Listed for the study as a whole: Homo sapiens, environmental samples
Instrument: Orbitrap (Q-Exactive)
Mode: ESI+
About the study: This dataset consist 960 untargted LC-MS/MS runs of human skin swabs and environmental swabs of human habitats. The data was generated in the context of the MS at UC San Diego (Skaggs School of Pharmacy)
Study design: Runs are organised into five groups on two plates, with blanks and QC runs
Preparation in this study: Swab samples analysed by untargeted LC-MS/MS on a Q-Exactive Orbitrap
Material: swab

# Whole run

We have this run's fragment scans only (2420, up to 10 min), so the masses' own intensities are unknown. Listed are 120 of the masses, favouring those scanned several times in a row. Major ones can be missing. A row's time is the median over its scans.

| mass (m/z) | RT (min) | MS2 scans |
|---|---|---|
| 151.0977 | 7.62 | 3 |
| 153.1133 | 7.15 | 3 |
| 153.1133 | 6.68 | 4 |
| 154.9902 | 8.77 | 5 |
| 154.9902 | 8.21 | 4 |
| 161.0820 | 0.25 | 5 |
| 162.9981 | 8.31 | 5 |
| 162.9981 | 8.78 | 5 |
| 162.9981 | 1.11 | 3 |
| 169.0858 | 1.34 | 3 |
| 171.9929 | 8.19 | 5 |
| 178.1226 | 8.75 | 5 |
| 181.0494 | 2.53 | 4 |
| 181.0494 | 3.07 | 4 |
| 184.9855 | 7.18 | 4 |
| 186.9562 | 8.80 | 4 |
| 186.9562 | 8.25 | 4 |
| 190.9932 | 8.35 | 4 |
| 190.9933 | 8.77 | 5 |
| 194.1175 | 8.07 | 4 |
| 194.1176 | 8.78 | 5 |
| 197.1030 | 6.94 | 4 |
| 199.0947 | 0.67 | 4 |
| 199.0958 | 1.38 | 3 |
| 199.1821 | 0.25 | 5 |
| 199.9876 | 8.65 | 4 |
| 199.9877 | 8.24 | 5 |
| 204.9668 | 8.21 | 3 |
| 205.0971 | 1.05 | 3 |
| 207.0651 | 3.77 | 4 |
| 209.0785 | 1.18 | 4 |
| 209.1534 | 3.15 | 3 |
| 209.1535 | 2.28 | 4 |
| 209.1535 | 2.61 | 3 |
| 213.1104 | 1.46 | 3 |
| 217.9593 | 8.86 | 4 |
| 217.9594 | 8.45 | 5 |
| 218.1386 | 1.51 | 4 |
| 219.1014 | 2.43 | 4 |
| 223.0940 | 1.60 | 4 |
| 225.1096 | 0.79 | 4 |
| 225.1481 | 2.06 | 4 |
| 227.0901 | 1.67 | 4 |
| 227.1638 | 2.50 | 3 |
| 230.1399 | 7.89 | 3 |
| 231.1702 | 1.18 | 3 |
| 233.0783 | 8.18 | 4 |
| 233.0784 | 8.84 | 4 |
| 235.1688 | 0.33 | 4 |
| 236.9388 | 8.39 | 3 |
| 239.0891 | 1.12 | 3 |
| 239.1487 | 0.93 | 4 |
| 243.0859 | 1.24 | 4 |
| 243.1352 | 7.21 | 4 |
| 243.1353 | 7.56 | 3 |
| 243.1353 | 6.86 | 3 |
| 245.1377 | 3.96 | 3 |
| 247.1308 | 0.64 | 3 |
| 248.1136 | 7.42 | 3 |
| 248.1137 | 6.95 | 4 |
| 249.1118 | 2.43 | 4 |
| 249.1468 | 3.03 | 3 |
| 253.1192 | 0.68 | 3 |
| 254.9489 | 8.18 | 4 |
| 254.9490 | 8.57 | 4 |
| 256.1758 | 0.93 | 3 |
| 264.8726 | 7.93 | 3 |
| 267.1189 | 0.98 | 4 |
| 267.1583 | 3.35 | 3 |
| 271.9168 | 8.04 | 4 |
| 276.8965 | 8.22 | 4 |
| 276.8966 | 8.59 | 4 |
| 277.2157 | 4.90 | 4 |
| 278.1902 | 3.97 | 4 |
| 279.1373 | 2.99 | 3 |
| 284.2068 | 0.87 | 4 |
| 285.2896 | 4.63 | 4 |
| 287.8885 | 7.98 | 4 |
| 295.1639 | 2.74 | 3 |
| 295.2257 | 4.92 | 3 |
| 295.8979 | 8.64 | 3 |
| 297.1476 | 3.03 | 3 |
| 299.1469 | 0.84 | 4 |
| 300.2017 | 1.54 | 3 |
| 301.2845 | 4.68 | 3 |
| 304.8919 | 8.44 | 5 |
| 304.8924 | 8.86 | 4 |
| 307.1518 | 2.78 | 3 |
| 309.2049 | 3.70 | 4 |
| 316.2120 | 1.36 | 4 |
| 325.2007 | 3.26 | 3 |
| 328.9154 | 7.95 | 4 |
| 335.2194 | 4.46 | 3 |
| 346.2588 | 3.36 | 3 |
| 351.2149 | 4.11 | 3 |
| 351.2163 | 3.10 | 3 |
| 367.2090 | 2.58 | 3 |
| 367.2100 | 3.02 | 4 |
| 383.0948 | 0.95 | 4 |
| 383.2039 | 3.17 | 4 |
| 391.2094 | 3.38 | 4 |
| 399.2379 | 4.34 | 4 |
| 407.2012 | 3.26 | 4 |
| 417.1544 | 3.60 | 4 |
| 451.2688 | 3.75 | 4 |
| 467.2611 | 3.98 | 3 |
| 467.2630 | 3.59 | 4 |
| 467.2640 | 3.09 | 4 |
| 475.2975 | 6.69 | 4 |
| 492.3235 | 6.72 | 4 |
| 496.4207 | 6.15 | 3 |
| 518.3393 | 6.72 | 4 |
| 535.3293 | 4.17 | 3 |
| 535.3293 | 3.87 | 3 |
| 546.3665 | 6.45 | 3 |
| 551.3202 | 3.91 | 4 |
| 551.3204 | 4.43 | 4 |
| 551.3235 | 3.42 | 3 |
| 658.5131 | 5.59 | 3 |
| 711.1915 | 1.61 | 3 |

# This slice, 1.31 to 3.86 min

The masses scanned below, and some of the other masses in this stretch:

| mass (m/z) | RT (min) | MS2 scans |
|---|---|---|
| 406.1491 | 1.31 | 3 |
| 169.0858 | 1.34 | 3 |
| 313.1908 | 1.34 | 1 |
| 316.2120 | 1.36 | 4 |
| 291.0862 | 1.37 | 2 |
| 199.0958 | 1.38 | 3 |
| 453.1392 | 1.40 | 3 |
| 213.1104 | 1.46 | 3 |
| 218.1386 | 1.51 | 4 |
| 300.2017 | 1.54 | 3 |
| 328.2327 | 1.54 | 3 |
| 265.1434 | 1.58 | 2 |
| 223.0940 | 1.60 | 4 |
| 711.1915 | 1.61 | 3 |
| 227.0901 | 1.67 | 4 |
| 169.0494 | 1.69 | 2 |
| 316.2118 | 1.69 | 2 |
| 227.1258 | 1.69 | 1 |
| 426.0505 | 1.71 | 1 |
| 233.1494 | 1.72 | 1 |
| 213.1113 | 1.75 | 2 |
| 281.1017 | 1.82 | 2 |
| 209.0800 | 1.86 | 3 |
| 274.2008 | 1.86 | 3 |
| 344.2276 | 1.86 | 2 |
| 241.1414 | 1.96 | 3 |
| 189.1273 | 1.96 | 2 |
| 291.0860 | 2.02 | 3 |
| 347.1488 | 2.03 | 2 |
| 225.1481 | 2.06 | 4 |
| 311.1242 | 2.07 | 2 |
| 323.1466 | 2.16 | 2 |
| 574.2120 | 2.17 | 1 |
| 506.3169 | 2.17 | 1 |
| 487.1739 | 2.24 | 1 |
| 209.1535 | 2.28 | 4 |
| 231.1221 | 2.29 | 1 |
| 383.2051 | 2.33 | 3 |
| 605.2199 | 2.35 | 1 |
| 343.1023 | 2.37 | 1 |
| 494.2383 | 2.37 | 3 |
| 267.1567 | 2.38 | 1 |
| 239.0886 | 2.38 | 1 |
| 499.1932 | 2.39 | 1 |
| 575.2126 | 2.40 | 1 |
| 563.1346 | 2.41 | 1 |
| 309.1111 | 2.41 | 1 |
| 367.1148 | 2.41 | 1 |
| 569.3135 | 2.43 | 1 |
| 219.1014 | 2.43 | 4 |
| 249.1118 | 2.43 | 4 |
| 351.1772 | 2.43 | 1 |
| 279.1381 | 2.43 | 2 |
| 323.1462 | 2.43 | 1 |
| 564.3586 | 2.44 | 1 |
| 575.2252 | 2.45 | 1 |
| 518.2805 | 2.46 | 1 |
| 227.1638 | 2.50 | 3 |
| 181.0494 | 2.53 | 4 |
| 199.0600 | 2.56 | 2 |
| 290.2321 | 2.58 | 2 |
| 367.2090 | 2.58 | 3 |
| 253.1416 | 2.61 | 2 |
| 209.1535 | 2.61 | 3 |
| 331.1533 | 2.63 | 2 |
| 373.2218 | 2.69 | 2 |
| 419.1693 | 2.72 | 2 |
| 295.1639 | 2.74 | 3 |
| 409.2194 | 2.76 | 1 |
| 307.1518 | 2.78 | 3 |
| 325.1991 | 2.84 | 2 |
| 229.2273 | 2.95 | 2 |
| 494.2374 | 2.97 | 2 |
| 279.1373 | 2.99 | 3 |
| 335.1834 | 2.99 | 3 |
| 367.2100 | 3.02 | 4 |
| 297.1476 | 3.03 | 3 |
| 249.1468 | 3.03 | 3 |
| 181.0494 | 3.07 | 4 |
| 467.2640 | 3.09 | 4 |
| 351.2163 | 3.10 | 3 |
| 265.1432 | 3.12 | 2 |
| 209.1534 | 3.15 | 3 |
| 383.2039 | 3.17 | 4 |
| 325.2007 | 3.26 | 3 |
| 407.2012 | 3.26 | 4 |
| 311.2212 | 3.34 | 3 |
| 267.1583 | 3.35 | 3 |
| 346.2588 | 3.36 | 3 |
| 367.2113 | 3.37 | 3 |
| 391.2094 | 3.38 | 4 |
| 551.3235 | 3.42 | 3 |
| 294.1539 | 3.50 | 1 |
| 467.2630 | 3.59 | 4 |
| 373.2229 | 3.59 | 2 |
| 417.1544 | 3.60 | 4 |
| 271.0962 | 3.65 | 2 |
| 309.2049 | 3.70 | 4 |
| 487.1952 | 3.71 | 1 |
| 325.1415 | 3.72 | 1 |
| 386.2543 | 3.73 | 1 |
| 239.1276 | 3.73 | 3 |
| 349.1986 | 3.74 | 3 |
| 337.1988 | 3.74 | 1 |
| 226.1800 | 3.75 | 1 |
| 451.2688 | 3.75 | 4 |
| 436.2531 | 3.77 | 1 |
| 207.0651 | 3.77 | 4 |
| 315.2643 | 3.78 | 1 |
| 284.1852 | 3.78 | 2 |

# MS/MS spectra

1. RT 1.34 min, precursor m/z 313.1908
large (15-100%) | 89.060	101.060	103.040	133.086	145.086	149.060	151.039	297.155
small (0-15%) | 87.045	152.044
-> Fragments with one fitting formula: 133.086 C6H13O3+, 101.060 C5H9O2+, 89.060 C4H9O2+. Often a marker: 133.086 (polyethylene glycol unit), 89.060 (polyethylene glycol unit); isomers are possible.

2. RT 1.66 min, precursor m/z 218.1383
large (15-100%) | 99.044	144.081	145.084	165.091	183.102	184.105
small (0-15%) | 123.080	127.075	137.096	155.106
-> C10H20NO4+; most likely C10H16O4 as [M+NH4]+. No structure assigned. Estimated probability 0.91.
Ranked candidates for C10H16O4 [M+NH4]+:
6,9-dioxo-decanoic acid, CC(=O)CCC(=O)CCCCC(=O)O 0.44
none of these 0.56
Fragment ions:
99.044: C5H7O2+
123.080: C8H11O+
127.075: C7H11O2+ (loss of C3H9NO2)
137.096: C9H13O+
155.106: C9H15O2+ (loss of CH5NO2)
165.091: C10H13O2+ (loss of 2 H2O + NH3)
183.102: C10H15O3+ (loss of H2O + NH3)

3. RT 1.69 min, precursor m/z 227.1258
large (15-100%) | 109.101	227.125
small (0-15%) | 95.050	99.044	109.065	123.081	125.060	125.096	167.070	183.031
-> Ion formula C10H20NaO4+; adduct and structure open. May be an in-source fragment. Estimated probability 0.96.
Fragment ions:
95.050: C6H7O+
99.044: C5H7O2+
109.065: C7H9O+
109.101: C8H13+
123.081: C8H11O+
125.060: C7H9O2+
125.096: C8H13O+
227.125: C10H20NaO4+ (precursor)

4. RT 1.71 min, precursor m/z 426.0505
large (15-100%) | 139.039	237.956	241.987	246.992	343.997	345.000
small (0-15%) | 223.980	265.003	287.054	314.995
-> Fragments with one fitting formula: 139.039 C7H7O3+.

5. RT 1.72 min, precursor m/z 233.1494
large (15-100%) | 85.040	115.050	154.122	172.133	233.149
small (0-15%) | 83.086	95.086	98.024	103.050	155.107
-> Ion formula C10H21N2O4+; adduct and structure open. Estimated probability 0.99.
Fragment ions:
83.086: C6H11+
85.040: C3H5N2O+
95.086: C7H11+
98.024: C4H4NO2+
103.050: C3H7N2O2+
115.050: C4H7N2O2+
154.122: C9H16NO+ (loss of CH5NO3)
155.107: C9H15O2+ (loss of CH6N2O2)
172.133: C9H18NO2+ (loss of CH3NO2)
233.149: C10H21N2O4+ (precursor)

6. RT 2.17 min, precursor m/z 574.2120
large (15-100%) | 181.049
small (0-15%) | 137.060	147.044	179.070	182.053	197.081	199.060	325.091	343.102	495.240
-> C25H36NO14+; most likely C25H32O14 as [M+NH4]+. No structure assigned. Estimated probability 0.98. Likely class: Tannins.
Fragment ions:
137.060: C8H9O2+
147.044: C9H7O2+
179.070: C10H11O3+
181.049: C9H9O4+
197.081: C10H13O4+
199.060: C9H11O5+
325.091: C15H17O8+
343.102: C15H19O9+

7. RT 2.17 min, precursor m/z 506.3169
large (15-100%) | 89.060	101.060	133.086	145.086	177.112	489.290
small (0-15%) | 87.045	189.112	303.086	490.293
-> C21H48NO12+; most likely C21H44O12 as [M+NH4]+. No structure assigned. Estimated probability 0.97.
Ranked candidates for C21H44O12 [M+NH4]+:
OCCOCCOCCOCCOCCOCC(O)COCCOCCOCCOCCO (in silico) 0.06
OCCOCCOCCOCCOCCOCCOCC(O)COCCOCCOCCO (in silico) 0.06
none of these 0.88
Fragment ions:
87.045: C4H7O2+
89.060: C4H9O2+
101.060: C5H9O2+
133.086: C6H13O3+
145.086: C7H13O3+
177.112: C8H17O4+
189.112: C9H17O4+
489.290: C21H45O12+ (loss of NH3)

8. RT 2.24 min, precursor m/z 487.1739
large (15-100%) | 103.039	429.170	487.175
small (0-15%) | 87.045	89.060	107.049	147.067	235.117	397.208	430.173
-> Fragments with one fitting formula: 107.049 C7H7O+, 103.039 C4H7O3+, 89.060 C4H9O2+, 87.045 C4H7O2+.

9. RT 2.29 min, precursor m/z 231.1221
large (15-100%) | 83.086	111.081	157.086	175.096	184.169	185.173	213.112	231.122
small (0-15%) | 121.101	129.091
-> C11H19O5+; most likely C11H18O5 as [M+H]+. No structure assigned. Estimated probability 0.81.
Ranked candidates for C11H18O5 [M+H]+:
8-(oxiran-2-ylmethoxy)-8-oxooctanoic acid, O=C(O)CCCCCCC(=O)OCC1CO1 0.23
none of these 0.77
Fragment ions:
83.086: C6H11+
111.081: C7H11O+
121.101: C9H13+
129.091: C7H13O2+
157.086: C8H13O3+ (loss of C3H6O2)
175.096: C8H15O4+ (loss of C3H4O)
213.112: C11H17O4+ (loss of H2O)
231.122: C11H19O5+ (precursor)

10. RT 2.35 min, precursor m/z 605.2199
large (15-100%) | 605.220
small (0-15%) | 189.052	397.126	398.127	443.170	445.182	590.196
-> [M+Na]+ of C28H38O13; probably Lyoniresinol 9'-glucoside, COc1cc(C2c3c(cc(OC)c(O)c3OC)CC(CO)C2COC2OC(CO)C(O)C(O)C2O)cc(OC)c1O or a near isomer. Estimated probability 0.79. Likely class: Lignan glycosides.
Fragment ions:
189.052: C9H10NaO3+
397.126: C20H22NaO7+
443.170: C24H27O8+
445.182: C22H30NaO8+
590.196: C27H35NaO13+•
605.220: C28H38NaO13+ (precursor)

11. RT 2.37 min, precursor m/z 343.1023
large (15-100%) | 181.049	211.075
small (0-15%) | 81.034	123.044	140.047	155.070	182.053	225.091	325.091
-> [M+H-H2O]+ of C15H20O10; a weak lead is COc1cc(C(=O)OCC2OC(O)C(O)C(O)C2O)cc(OC)c1O or something close to it. Estimated probability 0.52.
Ranked candidates for C15H20O10 [M+H-H2O]+:
COc1cc(C(=O)OCC2OC(O)C(O)C(O)C2O)cc(OC)c1O 0.38
Benzoic acid + 1O, 2MeO, O-Hex, COc1cc(C(=O)OC2OC(CO)C(O)C(O)C2O)cc(OC)c1O 0.06
none of these 0.56
Fragment ions:
81.034: C5H5O+
123.044: C7H7O2+
155.070: C8H11O3+
181.049: C9H9O4+
211.075: C14H11O2+
325.091: C15H17O8+ (loss of H2O)

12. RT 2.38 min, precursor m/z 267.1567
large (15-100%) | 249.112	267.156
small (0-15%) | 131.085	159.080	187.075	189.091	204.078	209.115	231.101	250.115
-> Ion formula C13H24NaO4+; adduct and structure open. This scan alone may not settle the call.

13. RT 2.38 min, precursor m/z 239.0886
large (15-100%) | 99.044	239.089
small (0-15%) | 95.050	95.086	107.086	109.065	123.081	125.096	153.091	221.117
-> C10H16NaO5+; most likely C10H16O5 as [M+Na]+. No structure assigned. Estimated probability 0.85.
Fragment ions:
95.050: C6H7O+
95.086: C7H11+
99.044: C5H7O2+
107.086: C8H11+
109.065: C7H9O+
123.081: C8H11O+
125.096: C8H13O+
153.091: C9H13O2+ (loss of CH3NaO3)
239.089: C10H16NaO5+ (precursor)

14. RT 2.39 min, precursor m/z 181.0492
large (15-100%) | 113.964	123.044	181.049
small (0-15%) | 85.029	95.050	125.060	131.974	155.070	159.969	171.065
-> Ion formula C9H9O4+; adduct and structure open. May be an in-source fragment.

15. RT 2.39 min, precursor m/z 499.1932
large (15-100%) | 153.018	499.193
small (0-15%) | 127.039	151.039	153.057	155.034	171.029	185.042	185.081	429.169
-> C25H32NaO9+; most likely C25H32O9 as [M+Na]+. No structure assigned. This scan alone may not settle the call. Estimated probability 0.83.
Fragment ions:
127.039: C6H7O3+
151.039: C8H7O3+
153.018: C7H5O4+
155.034: C7H7O4+
171.029: C7H7O5+
185.042: C6H10NaO5+
185.081: C9H13O4+
499.193: C25H32NaO9+ (precursor)

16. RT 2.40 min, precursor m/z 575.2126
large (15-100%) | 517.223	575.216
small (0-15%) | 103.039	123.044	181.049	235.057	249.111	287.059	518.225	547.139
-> Fragments with one fitting formula: 123.044 C7H7O2+, 103.039 C4H7O3+.

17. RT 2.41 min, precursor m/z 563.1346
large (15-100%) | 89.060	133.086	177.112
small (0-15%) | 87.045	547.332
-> [M+Na]+ of C24H28O14; a weak lead is COc1cc(C(=O)OCC2OC(Oc3c(OC)cc(C(=O)O)cc3OC)C(O)C(O)C2O)cc(OC)c1O or something close to it. Estimated probability 0.52. Likely class: Tannins.
Ranked candidates for C24H28O14 [M+Na]+:
COc1cc(C(=O)OCC2OC(Oc3c(OC)cc(C(=O)O)cc3OC)C(O)C(O)C2O)cc(OC)c1O 0.41
COc1cc(C(=O)OCC2OC(OC(=O)c3cc(OC)c(O)c(OC)c3)C(O)C(O)C2O)cc(OC)c1O 0.12
none of these 0.47
Fragment ions:
87.045: C4H7O2+
89.060: C4H9O2+
133.086: C6H13O3+
177.112: C8H17O4+

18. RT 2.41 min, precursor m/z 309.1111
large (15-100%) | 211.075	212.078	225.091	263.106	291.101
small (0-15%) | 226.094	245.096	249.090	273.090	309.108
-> Best ion formula, uncertain: C19H17O4+. Estimated probability 0.58.
Ranked candidates for C19H16O4 [M+H]+:
O=C1C=Cc2ccc(O)c(c2)-c2cc(ccc2O)CCC(=O)C1 (in silico) 0.07
O=C1C=CC(=O)Cc2ccc(O)c(c2)-c2cc(ccc2O)CC1 (in silico) 0.04
none of these 0.89
Fragment ions:
211.075: C14H11O2+ (loss of C5H6O2)
225.091: C15H13O2+ (loss of C4H4O2)
245.096: C18H13O+ (loss of CH2O2 + H2O)
249.090: C17H13O2+ (loss of C2H4O2)
263.106: C18H15O2+ (loss of CH2O2)
273.090: C19H13O2+ (loss of 2 H2O)
291.101: C19H15O3+ (loss of H2O)
309.108: C19H17O4+ (precursor)

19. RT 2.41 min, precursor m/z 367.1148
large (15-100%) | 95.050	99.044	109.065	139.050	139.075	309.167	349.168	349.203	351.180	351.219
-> Fragments with one fitting formula: 139.050 C6H7N2O2+, 109.065 C7H9O+, 99.044 C5H7O2+, 95.050 C6H7O+.

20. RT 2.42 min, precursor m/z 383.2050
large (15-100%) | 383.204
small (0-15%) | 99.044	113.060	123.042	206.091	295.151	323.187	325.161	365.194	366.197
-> Best ion formula, uncertain: C18H32NaO7+. This scan alone may not settle the call. Estimated probability 0.73.
Fragment ions:
99.044: C5H7O2+
113.060: C6H9O2+
123.042: C5H8NaO2+
295.151: C14H24NaO5+ (loss of C4H8O2)
325.161: C15H26NaO6+ (loss of C3H6O)
365.194: C18H30NaO6+ (loss of H2O)
383.204: C18H32NaO7+ (precursor)

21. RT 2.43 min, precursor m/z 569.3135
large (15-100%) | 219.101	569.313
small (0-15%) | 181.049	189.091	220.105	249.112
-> Likely dodecaethylene glycol, OCCOCCOCCOCCOCCOCCOCCOCCOCCOCCOCCOCCO (C24H50O13, [M+Na]+). Estimated probability 0.77. Likely class: Organooxygen compounds. Another ion of the same compound would help confirm this.
Fragment ions:
181.049: C9H9O4+
189.091: C12H13O2+
219.101: C13H15O3+
249.112: C14H17O4+
569.313: C24H50NaO13+ (precursor)

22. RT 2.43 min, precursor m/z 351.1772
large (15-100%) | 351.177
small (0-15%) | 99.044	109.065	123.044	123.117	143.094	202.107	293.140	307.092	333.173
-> Fragments with one fitting formula: 123.117 C9H15+, 123.044 C7H7O2+, 109.065 C7H9O+, 99.044 C5H7O2+.

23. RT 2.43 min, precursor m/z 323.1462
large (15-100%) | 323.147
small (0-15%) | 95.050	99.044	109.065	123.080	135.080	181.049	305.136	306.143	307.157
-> C15H24NaO6+; most likely C15H24O6 as [M+Na]+. No structure assigned. This scan alone may not settle the call. Estimated probability 0.71.
Fragment ions:
99.044: C5H7O2+
109.065: C7H9O+
123.080: C8H11O+
135.080: C9H11O+
181.049: C9H9O4+
305.136: C15H22NaO5+ (loss of H2O)
306.143: C15H23NaO5+•
323.147: C15H24NaO6+ (precursor)

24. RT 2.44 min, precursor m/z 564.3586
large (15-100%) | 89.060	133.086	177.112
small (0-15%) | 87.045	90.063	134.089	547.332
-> Comes out with scan 21, and the two masses fit one molecule, C24H50O13, as [M+Na]+ there and [M+NH4]+ here. [M+NH4]+, C24H50O13, OCCOCCOCCOCCOCCOCCOCCOCCOCCOCCOCCOCCO, dodecaethylene glycol [level 2] A positional isomer or stereoisomer could give the same spectrum. (Organooxygen compounds).
Fragment ions:
87.045: C4H7O2+
89.060: C4H9O2+
133.086: C6H13O3+
177.112: C8H17O4+
547.332: C24H51O13+ (loss of NH3)

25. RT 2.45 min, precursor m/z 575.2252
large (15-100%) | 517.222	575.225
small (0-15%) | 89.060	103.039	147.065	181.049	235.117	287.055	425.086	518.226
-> Fragments with one fitting formula: 103.039 C4H7O3+, 89.060 C4H9O2+. Ranked ion formulas (unconfirmed): C31H36NaO9+ 0.25.

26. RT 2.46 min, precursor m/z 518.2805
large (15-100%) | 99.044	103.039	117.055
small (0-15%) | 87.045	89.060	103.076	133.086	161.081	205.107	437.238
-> C21H44NO13+; most likely C21H40O13 as [M+NH4]+. No structure assigned. Estimated probability 0.94. Likely class: Carboxylic acids and derivatives.
Fragment ions:
87.045: C4H7O2+
89.060: C4H9O2+
99.044: C5H7O2+
103.039: C4H7O3+
103.076: C5H11O2+
117.055: C5H9O3+
133.086: C6H13O3+
161.081: C7H13O4+
205.107: C9H17O5+
437.238: C20H37O10+

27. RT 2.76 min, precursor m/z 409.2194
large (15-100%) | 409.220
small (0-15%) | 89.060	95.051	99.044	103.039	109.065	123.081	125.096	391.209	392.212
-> C20H34NaO7+; most likely C20H34O7 as [M+Na]+. No structure assigned. Estimated probability 0.90.
Fragment ions:
89.060: C4H9O2+
99.044: C5H7O2+
103.039: C4H7O3+
109.065: C7H9O+
123.081: C8H11O+
125.096: C8H13O+
391.209: C20H32NaO6+ (loss of H2O)
409.220: C20H34NaO7+ (precursor)

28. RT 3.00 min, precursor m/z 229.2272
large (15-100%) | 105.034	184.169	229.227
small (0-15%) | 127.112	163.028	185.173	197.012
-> Likely N-[3-(dimethylamino)propyl]octanamide, CCCCCCCC(=O)NCCCN(C)C (C13H28N2O, [M+H]+). Estimated probability 0.71.
Ranked candidates for C13H28N2O [M+H]+:
N-[3-(dimethylamino)propyl]octanamide, CCCCCCCC(=O)NCCCN(C)C 0.71
none of these 0.29
Fragment ions:
127.112: C8H15O+
184.169: C11H22NO+ (loss of C2H7N)
229.227: C13H29N2O+ (precursor)

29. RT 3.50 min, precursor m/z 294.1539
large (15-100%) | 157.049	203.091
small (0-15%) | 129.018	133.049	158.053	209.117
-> Likely Triethyl citrate, CCOC(=O)CC(O)(CC(=O)OCC)C(=O)OCC (C12H20O7, [M+NH4]+). Estimated probability 0.85. Likely class: Carboxylic acids and derivatives.
Ranked candidates for C12H20O7 [M+NH4]+:
Triethyl citrate, CCOC(=O)CC(O)(CC(=O)OCC)C(=O)OCC 0.85
none of these 0.15
Fragment ions:
129.018: C5H5O4+
133.049: C5H9O4+
157.049: C7H9O4+
203.091: C9H15O5+ (loss of C3H9NO2)

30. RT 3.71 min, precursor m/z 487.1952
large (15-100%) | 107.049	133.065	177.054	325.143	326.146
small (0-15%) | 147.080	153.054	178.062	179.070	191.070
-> Best ion formula, uncertain: C26H31O9+. This scan alone may not settle the call. Estimated probability 0.73.
Fragment ions:
107.049: C7H7O+
133.065: C9H9O+
147.080: C10H11O+
153.054: C8H9O3+
177.054: C10H9O3+
178.062: C10H10O3+•
179.070: C10H11O3+
191.070: C11H11O3+
325.143: C20H21O4+

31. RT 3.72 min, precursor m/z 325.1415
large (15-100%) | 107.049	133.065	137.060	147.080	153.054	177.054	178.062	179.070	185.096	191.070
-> Fragments with one fitting formula: 153.054 C8H9O3+, 107.049 C7H7O+. Ranked ion formulas (unconfirmed): C13H26O7P+ 0.24.

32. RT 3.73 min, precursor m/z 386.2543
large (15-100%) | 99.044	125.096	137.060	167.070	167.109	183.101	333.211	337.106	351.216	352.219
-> C20H36NO6+; most likely C20H32O6 as [M+NH4]+. No structure assigned. This scan alone may not settle the call. Estimated probability 0.87.
Fragment ions:
99.044: C5H7O2+
125.096: C8H13O+
137.060: C8H9O2+
167.070: C9H11O3+
183.101: C10H15O3+
351.216: C20H31O5+ (loss of H2O + NH3)

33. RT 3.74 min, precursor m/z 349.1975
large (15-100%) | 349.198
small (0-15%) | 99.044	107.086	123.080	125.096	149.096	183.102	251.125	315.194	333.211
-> Best ion formula, uncertain: C18H30NaO5+. Another ion of the same compound would help confirm this. Estimated probability 0.56.
Fragment ions:
99.044: C5H7O2+
107.086: C8H11+
123.080: C8H11O+
125.096: C8H13O+
149.096: C10H13O+
183.102: C10H15O3+
251.125: C12H20NaO4+ (loss of C6H10O)
349.198: C18H30NaO5+ (precursor)

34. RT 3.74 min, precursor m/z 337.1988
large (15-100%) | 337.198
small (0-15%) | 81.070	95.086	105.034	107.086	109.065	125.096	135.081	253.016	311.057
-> Fragments with one fitting formula: 135.081 C9H11O+, 125.096 C8H13O+, 109.065 C7H9O+, 107.086 C8H11+, 95.086 C7H11+, 81.070 C6H9+.

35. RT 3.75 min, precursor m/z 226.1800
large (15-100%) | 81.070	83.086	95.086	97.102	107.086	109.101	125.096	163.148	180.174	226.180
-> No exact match. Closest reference: Brassylic acid, O=C(O)CCCCCCCCCCCC(=O)O ([M+H-H2O]+ 227.1642), shifted by -0.9840 (+HN -O). Ion formula C13H24NO2+. The formula is firmer than the structure.
Fragment ions:
81.070: C6H9+
83.086: C6H11+
95.086: C7H11+
97.102: C7H13+
107.086: C8H11+
109.101: C8H13+
125.096: C8H13O+
163.148: C12H19+ (loss of CH5NO2)
180.174: C12H22N+ (loss of CH2O2)
226.180: C13H24NO2+ (precursor)

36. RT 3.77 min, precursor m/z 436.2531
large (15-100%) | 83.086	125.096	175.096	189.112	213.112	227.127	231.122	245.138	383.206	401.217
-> Best ion formula, uncertain: C20H38NO9+.
Fragment ions:
83.086: C6H11+
125.096: C8H13O+
175.096: C8H15O4+
189.112: C9H17O4+
213.112: C11H17O4+
227.127: C12H19O4+
231.122: C11H19O5+
245.138: C12H21O5+
383.206: C20H31O7+ (loss of 2 H2O + NH3)
401.217: C20H33O8+ (loss of H2O + NH3)

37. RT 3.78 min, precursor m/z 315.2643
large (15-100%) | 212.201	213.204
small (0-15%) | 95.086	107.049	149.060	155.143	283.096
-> [M+H]+ of C17H34N2O3; best candidate, uncertain: 2-[3-(decanoylamino)propyl-dimethylazaniumyl]acetate, CCCCCCCCCC(=O)NCCC[N+](C)(C)CC(=O)[O-]. Estimated probability 0.65.
Ranked candidates for C17H34N2O3 [M+H]+:
2-[3-(decanoylamino)propyl-dimethylazaniumyl]acetate, CCCCCCCCCC(=O)NCCC[N+](C)(C)CC(=O)[O-] 0.65
none of these 0.35
Fragment ions:
95.086: C7H11+
107.049: C7H7O+
149.060: C9H9O2+
155.143: C10H19O+
212.201: C13H26NO+

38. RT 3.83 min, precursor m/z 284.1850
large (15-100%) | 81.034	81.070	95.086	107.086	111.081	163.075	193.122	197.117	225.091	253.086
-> C15H26NO4+; most likely C15H22O4 as [M+NH4]+. No structure assigned. Estimated probability 0.79.
Fragment ions:
81.034: C5H5O+
81.070: C6H9+
95.086: C7H11+
107.086: C8H11+
111.081: C7H11O+
193.122: C12H17O2+ (loss of C3H9NO2)
197.117: C11H17O3+ (loss of C4H9NO)

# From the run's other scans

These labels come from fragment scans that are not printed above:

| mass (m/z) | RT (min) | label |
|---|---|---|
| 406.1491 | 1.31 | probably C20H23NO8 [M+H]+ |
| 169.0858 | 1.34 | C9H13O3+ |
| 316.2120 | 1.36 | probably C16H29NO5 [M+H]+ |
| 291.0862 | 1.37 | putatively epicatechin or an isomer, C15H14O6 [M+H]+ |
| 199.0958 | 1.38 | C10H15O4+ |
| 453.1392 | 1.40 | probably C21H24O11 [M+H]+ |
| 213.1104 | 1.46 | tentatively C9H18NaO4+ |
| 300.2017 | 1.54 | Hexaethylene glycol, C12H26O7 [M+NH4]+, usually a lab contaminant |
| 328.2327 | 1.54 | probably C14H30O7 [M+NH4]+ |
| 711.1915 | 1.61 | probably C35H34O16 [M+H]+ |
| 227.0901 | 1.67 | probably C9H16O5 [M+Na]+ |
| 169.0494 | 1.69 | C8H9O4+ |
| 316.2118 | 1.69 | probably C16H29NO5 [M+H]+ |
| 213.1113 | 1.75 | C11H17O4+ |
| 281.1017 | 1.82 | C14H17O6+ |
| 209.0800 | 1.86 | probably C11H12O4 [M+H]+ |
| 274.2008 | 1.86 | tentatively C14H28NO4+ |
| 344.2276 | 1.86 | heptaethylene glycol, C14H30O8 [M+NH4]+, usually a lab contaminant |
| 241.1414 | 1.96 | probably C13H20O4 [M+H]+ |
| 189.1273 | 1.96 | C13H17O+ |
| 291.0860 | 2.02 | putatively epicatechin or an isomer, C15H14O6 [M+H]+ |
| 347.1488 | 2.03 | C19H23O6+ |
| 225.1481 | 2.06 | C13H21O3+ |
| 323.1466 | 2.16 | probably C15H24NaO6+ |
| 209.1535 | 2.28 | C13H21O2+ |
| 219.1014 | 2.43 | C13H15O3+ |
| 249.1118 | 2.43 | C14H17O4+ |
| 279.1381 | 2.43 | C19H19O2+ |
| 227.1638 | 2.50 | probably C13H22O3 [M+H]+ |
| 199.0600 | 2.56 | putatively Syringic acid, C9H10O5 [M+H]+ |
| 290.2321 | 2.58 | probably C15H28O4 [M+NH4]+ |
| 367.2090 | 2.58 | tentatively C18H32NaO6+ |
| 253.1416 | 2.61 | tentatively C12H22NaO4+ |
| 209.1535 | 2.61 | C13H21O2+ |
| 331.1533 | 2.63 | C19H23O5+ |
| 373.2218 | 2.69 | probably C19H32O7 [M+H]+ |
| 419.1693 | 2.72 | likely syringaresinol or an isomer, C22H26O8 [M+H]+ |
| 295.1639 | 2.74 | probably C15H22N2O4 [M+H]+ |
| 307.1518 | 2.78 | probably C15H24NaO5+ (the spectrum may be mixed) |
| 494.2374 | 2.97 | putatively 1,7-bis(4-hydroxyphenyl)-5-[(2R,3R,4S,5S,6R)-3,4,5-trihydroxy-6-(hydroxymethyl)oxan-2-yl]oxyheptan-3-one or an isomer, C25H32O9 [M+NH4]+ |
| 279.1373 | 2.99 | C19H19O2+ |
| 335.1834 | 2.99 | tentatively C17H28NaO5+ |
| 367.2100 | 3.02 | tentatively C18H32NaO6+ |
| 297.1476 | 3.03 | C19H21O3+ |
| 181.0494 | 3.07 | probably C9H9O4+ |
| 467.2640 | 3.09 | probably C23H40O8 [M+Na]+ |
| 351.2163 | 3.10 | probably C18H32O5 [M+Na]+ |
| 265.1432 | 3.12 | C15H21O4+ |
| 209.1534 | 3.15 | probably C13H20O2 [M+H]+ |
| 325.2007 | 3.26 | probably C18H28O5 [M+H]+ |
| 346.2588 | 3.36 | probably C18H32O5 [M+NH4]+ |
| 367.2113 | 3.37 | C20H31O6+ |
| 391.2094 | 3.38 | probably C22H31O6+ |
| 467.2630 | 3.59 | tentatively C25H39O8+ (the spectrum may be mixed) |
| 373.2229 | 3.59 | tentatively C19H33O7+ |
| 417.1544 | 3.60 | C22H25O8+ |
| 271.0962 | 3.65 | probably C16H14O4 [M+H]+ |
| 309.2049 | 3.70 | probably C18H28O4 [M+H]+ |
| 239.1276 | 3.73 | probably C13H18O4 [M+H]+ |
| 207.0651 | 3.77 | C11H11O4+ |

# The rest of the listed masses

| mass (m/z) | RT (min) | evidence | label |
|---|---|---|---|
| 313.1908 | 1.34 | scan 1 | unlabelled |
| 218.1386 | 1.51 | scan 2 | probably C10H16O4 [M+NH4]+ |
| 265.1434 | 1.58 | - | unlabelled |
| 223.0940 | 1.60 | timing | probably [M+Na]+ of the molecule that gives 218.1386 (C10H16O4) |
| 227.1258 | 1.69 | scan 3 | probably C10H20NaO4+ |
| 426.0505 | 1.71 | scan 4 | unlabelled |
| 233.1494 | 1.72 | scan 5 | C10H21N2O4+ |
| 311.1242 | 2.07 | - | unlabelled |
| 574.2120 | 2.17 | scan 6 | probably C25H32O14 [M+NH4]+ |
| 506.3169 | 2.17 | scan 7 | probably C21H44O12 [M+NH4]+ |
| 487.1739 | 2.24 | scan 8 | unlabelled |
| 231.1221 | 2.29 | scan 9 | probably C11H18O5 [M+H]+ |
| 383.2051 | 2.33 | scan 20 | tentatively C18H32NaO7+ |
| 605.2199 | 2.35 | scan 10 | likely Lyoniresinol 9'-glucoside or an isomer, C28H38O13 [M+Na]+ |
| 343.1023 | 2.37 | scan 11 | tentatively COc1cc(C(=O)OCC2OC(O)C(O)C(O)C2O)cc(OC)c1O or an isomer, C15H20O10 [M+H-H2O]+ |
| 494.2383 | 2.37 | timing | probably [M+NH4]+ of the molecule that gives 499.1932 (C25H32O9) |
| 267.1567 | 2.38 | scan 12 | probably C13H24NaO4+ |
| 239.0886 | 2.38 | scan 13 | probably C10H16O5 [M+Na]+ |
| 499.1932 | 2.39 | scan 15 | probably C25H32O9 [M+Na]+ |
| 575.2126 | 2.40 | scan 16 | unlabelled |
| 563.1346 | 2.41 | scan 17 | tentatively COc1cc(C(=O)OCC2OC(Oc3c(OC)cc(C(=O)O)cc3OC)C(O)C(O)C2O)cc(OC)c1O or an isomer, C24H28O14 [M+Na]+ |
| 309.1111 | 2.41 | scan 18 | tentatively C19H17O4+ |
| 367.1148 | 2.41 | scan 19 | unlabelled |
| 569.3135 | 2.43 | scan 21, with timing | probably [M+Na]+ of the molecule that gives 564.3586 (putatively dodecaethylene glycol), usually a lab contaminant |
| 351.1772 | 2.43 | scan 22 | unlabelled |
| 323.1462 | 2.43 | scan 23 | probably C15H24O6 [M+Na]+ |
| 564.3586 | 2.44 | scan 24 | putatively dodecaethylene glycol, C24H50O13 [M+NH4]+, usually a lab contaminant |
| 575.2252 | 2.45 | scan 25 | unlabelled |
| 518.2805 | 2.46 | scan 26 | probably C21H40O13 [M+NH4]+ |
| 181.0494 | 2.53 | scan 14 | probably C9H9O4+ |
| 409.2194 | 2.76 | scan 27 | probably C20H34O7 [M+Na]+ |
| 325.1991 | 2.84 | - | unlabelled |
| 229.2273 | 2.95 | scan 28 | likely N-[3-(dimethylamino)propyl]octanamide, C13H28N2O [M+H]+, usually a lab contaminant |
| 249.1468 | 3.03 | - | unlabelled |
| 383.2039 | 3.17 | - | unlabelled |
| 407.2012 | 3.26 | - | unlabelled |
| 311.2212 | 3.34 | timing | probably [M+H-H2O]+ of the molecule that gives 346.2588 (C18H32O5) |
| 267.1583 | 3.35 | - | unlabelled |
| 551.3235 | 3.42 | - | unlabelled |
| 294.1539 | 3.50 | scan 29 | likely Triethyl citrate, C12H20O7 [M+NH4]+, usually a lab contaminant |
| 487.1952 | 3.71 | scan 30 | tentatively C26H31O9+ |
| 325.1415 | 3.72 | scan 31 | unlabelled |
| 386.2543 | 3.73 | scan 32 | probably C20H32O6 [M+NH4]+ |
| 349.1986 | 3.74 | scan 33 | tentatively C18H30NaO5+ |
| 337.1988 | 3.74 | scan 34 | unlabelled |
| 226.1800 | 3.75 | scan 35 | C13H24NO2+ |
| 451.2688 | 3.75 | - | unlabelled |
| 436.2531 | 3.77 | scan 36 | tentatively C20H38NO9+ |
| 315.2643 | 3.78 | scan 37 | tentatively 2-[3-(decanoylamino)propyl-dimethylazaniumyl]acetate, C17H34N2O3 [M+H]+, usually a lab contaminant |
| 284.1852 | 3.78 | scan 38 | probably C15H22O4 [M+NH4]+ |

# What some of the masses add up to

- At 1.51 min, 2 masses probably come from one molecule, C10H16O4: 218.1386 [M+NH4]+ and 223.0940 [M+Na]+.
- At 2.39 min, 2 masses probably come from one molecule, C25H32O9: 499.1932 [M+Na]+ and 494.2383 [M+NH4]+.
- At 2.44 min, 2 masses probably come from one molecule, putatively dodecaethylene glycol (C24H50O13), usually a lab contaminant: 564.3586 [M+NH4]+ and 569.3135 [M+Na]+.
- At 3.36 min, 2 masses probably come from one molecule, C18H32O5: 346.2588 [M+NH4]+ and 311.2212 [M+H-H2O]+.